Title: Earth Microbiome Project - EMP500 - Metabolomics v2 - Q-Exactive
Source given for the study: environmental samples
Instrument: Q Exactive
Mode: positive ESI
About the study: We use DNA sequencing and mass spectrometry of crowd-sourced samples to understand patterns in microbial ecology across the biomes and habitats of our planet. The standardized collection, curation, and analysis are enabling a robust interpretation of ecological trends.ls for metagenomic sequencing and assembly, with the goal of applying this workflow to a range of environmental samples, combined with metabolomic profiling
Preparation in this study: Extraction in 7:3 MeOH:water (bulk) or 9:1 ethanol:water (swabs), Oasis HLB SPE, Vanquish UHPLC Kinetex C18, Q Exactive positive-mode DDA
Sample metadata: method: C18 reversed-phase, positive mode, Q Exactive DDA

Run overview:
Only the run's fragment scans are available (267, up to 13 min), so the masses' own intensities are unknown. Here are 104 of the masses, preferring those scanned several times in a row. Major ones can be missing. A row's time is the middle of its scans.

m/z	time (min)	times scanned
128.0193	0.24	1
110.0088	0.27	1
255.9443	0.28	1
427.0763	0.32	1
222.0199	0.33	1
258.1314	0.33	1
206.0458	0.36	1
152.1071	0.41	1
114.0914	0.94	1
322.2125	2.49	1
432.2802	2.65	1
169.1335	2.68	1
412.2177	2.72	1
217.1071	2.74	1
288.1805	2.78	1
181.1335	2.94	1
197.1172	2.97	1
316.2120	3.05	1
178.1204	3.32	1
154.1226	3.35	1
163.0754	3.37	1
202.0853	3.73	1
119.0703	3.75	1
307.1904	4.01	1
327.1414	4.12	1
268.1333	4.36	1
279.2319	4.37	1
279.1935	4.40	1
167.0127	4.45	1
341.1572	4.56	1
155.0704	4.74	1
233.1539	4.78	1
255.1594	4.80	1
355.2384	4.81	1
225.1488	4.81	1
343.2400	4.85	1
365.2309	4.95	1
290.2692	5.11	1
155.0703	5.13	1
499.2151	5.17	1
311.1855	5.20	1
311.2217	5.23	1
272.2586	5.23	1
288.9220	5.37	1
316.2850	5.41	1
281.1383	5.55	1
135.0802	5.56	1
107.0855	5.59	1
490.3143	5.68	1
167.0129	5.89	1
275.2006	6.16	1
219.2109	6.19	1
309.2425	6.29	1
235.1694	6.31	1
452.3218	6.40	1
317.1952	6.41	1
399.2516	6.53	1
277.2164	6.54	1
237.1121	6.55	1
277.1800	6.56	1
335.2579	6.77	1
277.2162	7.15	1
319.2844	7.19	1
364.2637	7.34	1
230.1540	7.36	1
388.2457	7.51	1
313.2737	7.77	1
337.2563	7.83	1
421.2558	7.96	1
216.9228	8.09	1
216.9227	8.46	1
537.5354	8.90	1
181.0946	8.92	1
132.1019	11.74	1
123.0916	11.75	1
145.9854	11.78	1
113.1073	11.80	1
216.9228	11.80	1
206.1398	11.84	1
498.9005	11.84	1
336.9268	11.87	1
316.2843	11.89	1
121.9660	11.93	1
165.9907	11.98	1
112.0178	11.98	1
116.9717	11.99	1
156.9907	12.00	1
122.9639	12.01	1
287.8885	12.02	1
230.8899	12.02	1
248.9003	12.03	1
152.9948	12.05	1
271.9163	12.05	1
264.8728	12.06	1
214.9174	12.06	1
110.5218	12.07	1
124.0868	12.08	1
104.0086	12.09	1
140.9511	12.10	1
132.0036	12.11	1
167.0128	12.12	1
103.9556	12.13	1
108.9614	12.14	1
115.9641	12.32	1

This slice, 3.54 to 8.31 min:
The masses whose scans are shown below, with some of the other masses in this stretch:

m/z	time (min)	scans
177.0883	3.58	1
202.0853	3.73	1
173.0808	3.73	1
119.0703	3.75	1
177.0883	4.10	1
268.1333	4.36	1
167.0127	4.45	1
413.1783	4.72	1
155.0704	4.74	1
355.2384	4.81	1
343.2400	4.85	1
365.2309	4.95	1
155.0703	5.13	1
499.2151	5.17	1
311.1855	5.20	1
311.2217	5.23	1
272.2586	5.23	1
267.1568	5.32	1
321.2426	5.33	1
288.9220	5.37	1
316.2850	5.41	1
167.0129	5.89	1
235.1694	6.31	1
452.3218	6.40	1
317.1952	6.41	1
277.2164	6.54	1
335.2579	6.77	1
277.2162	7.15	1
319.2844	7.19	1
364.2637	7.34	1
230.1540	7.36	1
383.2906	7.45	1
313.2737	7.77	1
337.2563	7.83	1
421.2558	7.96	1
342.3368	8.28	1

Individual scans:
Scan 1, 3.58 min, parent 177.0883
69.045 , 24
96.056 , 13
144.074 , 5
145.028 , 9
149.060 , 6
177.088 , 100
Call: C7H9N6+; most likely C7H8N6 as [M+H]+. No structure assigned.
Fragment ions:
177.088 precursor
96.056 C4H6N3+
69.045 C3H5N2+

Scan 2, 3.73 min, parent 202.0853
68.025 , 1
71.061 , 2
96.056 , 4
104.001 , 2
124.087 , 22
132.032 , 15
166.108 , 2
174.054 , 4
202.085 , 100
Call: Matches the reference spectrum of Simazine. Formula C7H12ClN5, ion [M+H]+, structure CCNc1nc(Cl)nc(NCC)n1. (Organoheterocyclic compounds / Triazines).
Fragment ions:
202.085 precursor
174.054 C5H9ClN5+
166.108 C7H12N5+
132.032 C4H7ClN3+
124.087 C6H10N3+
96.056 C4H6N3+
71.061 C3H7N2+

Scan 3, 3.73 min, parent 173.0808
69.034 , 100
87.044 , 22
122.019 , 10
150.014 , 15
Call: The ion is C8H13O4+.
Fragment ions:
87.044 C4H7O2+
69.034 C4H5O+

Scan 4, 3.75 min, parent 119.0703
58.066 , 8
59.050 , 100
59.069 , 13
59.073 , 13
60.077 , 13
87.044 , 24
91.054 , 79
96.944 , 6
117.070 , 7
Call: C5H11O3+; most likely C5H10O3 as [M+H]+. No structure assigned.
Structure candidates for C5H10O3 [M+H]+, most likely first:
COC(=O)CC(C)O (0.09)
2-Methoxyethyl acetate, COCCOC(C)=O (0.09)
Roche ester, COC(=O)C(C)CO (0.07)
methyl 2-methoxypropanoate, COC(=O)C(C)OC (0.05)
Methyl 2-hydroxyisobutyrate, COC(=O)C(C)(C)O (0.04)
none of these (0.66)
Fragment ions:
87.044 C4H7O2+
59.050 C3H7O+

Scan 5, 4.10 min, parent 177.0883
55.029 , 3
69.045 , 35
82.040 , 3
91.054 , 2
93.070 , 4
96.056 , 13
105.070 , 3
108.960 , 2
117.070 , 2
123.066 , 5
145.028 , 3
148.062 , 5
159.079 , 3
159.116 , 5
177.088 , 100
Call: Tentative composition C7H9N6+.
Fragment ions:
177.088 precursor
148.062 C6H6N5+
123.066 C5H7N4+
96.056 C4H6N3+
82.040 C3H4N3+
69.045 C3H5N2+
55.029 C2H3N2+

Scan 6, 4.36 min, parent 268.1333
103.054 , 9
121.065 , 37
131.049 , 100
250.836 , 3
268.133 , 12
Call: The ion is C17H18NO2+. Likely class: Cinnamic acids and derivatives.
Fragment ions:
268.133 precursor
131.049 C9H7O+
121.065 C8H9O+
103.054 C8H7+

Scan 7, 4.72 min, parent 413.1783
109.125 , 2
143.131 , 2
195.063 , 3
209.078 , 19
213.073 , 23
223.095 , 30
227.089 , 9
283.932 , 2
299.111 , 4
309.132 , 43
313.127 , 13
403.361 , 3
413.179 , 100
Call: C18H30NaO9+; most likely C18H30O9 as [M+Na]+. No structure assigned.
Structure candidates for C18H30O9 [M+Na]+, most likely first:
CCOC(=O)CC(C)OC(=O)CC(C)OC(=O)CC(C)OC(=O)CC(C)O (in silico) (0.19)
none of these (0.81)
Fragment ions:
413.179 precursor
313.127 C13H22NaO7+
309.132 C14H22NaO6+
227.089 C9H16NaO5+
223.095 C10H16NaO4+
213.073 C8H14NaO5+
209.078 C9H14NaO4+
195.063 C8H12NaO4+

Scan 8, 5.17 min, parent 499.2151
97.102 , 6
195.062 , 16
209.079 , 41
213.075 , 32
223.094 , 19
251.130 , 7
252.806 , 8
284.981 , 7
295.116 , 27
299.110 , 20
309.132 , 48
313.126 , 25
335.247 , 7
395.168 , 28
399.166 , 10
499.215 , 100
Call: C22H36NaO11+; most likely C22H36O11 as [M+Na]+. No structure assigned.
Fragment ions:
499.215 precursor
399.166 C19H27O9+
395.168 C18H28NaO8+
313.126 C13H22NaO7+
309.132 C14H22NaO6+
299.110 C12H20NaO7+
295.116 C13H20NaO6+
223.094 C10H16NaO4+
209.079 C9H14NaO4+
195.062 C8H12NaO4+
97.102 C7H13+

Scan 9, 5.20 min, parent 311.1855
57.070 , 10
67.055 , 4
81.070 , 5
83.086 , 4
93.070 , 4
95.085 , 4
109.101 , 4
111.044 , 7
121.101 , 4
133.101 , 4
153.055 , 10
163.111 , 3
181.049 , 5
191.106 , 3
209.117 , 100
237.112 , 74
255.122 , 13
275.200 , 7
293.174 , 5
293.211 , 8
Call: Tentative composition C17H27O5+.
Fragment ions:
293.174 C17H25O4+
255.122 C13H19O5+
237.112 C13H17O4+
209.117 C12H17O3+
181.049 C9H9O4+
153.055 C8H9O3+
111.044 C6H7O2+
109.101 C8H13+
93.070 C7H9+
81.070 C6H9+
67.055 C5H7+
57.070 C4H9+

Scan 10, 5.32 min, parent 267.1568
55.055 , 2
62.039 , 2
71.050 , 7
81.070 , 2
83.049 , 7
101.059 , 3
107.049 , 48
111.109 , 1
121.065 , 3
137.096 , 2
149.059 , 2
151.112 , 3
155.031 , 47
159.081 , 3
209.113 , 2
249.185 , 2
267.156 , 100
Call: C13H24NaO4+; most likely C13H24O4 as [M+Na]+. No structure assigned.
Fragment ions:
267.156 precursor
155.031 C5H8NaO4+
151.112 C10H15O+
121.065 C8H9O+
107.049 C7H7O+
101.059 C5H9O2+
83.049 C5H7O+
81.070 C6H9+
71.050 C4H7O+
55.055 C4H7+

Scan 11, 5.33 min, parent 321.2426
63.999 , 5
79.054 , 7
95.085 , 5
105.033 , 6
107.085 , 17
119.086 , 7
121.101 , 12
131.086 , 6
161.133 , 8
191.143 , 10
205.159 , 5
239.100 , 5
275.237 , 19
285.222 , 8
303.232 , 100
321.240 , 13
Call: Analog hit: alprostadil | CCCCCC(O)C=CC1C(O)CC(=O)C1CCCCCCC(=O)O | [M+H-2H2O]+ | delta +2.0157 | +H2. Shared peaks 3, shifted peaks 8. Ion formula C20H33O3+. The link is tentative.
Fragment ions:
321.240 precursor
303.232 C20H31O2+
285.222 C20H29O+
275.237 C19H31O+
205.159 C14H21O+
161.133 C12H17+
131.086 C10H11+
121.101 C9H13+
119.086 C9H11+
107.085 C8H11+
95.085 C7H11+
79.054 C6H7+

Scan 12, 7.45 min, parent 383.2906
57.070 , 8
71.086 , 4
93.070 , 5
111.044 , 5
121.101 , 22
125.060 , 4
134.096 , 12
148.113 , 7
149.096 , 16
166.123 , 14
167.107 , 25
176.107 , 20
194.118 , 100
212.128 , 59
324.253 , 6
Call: C21H39N2O4+; most likely C21H35NO4 as [M+NH4]+. No structure assigned.
Fragment ions:
324.253 C19H34NO3+
212.128 C11H18NO3+
194.118 C11H16NO2+
176.107 C11H14NO+
167.107 C10H15O2+
166.123 C10H16NO+
149.096 C10H13O+
148.113 C10H14N+
134.096 C9H12N+
121.101 C9H13+
111.044 C6H7O2+
93.070 C7H9+
57.070 C4H9+

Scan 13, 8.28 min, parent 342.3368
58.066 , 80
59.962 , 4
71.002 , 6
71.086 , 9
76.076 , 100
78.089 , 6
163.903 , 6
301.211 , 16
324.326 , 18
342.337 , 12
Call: C21H44NO2+; most likely C21H43NO2 as [M+H]+. No structure assigned. Likely class: Fatty Acyls.
Structure candidates for C21H43NO2 [M+H]+, most likely first:
N-(2-hydroxypropyl)octadecanamide, CCCCCCCCCCCCCCCCCC(=O)NCC(C)O (0.48)
none of these (0.52)
Fragment ions:
342.337 precursor
324.326 C21H42NO+
76.076 C3H10NO+
71.086 C5H11+
58.066 C3H8N+

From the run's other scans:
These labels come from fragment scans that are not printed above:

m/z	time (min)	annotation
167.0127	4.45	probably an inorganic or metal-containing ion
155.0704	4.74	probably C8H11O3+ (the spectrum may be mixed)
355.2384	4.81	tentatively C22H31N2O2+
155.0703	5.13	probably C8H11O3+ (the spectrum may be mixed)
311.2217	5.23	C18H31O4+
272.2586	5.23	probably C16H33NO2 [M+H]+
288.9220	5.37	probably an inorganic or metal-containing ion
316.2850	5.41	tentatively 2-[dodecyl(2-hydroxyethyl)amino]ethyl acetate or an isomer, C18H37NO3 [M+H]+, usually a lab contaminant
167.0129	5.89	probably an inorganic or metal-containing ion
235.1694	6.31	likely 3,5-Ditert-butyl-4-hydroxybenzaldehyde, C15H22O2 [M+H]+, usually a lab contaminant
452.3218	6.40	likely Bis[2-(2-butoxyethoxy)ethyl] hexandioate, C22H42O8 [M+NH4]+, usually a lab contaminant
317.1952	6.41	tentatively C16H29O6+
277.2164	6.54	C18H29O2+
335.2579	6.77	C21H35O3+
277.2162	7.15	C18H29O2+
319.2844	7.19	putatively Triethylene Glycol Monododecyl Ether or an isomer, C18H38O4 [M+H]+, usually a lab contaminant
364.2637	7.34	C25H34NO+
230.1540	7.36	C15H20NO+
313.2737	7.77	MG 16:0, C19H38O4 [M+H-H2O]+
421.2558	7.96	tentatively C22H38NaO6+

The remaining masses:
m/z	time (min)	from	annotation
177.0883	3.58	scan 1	probably C7H8N6 [M+H]+
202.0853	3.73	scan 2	putatively Simazine, C7H12ClN5 [M+H]+
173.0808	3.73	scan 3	C8H13O4+
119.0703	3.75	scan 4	probably C5H10O3 [M+H]+
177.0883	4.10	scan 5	tentatively C7H9N6+
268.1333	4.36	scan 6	C17H18NO2+
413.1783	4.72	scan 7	probably C18H30O9 [M+Na]+
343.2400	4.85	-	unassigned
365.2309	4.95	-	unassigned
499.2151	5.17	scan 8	probably C22H36O11 [M+Na]+
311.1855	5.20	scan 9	tentatively C17H27O5+
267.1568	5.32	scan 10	probably C13H24O4 [M+Na]+
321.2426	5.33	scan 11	C20H33O3+
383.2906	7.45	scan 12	probably C21H35NO4 [M+NH4]+
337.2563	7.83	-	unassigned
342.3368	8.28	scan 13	probably C21H43NO2 [M+H]+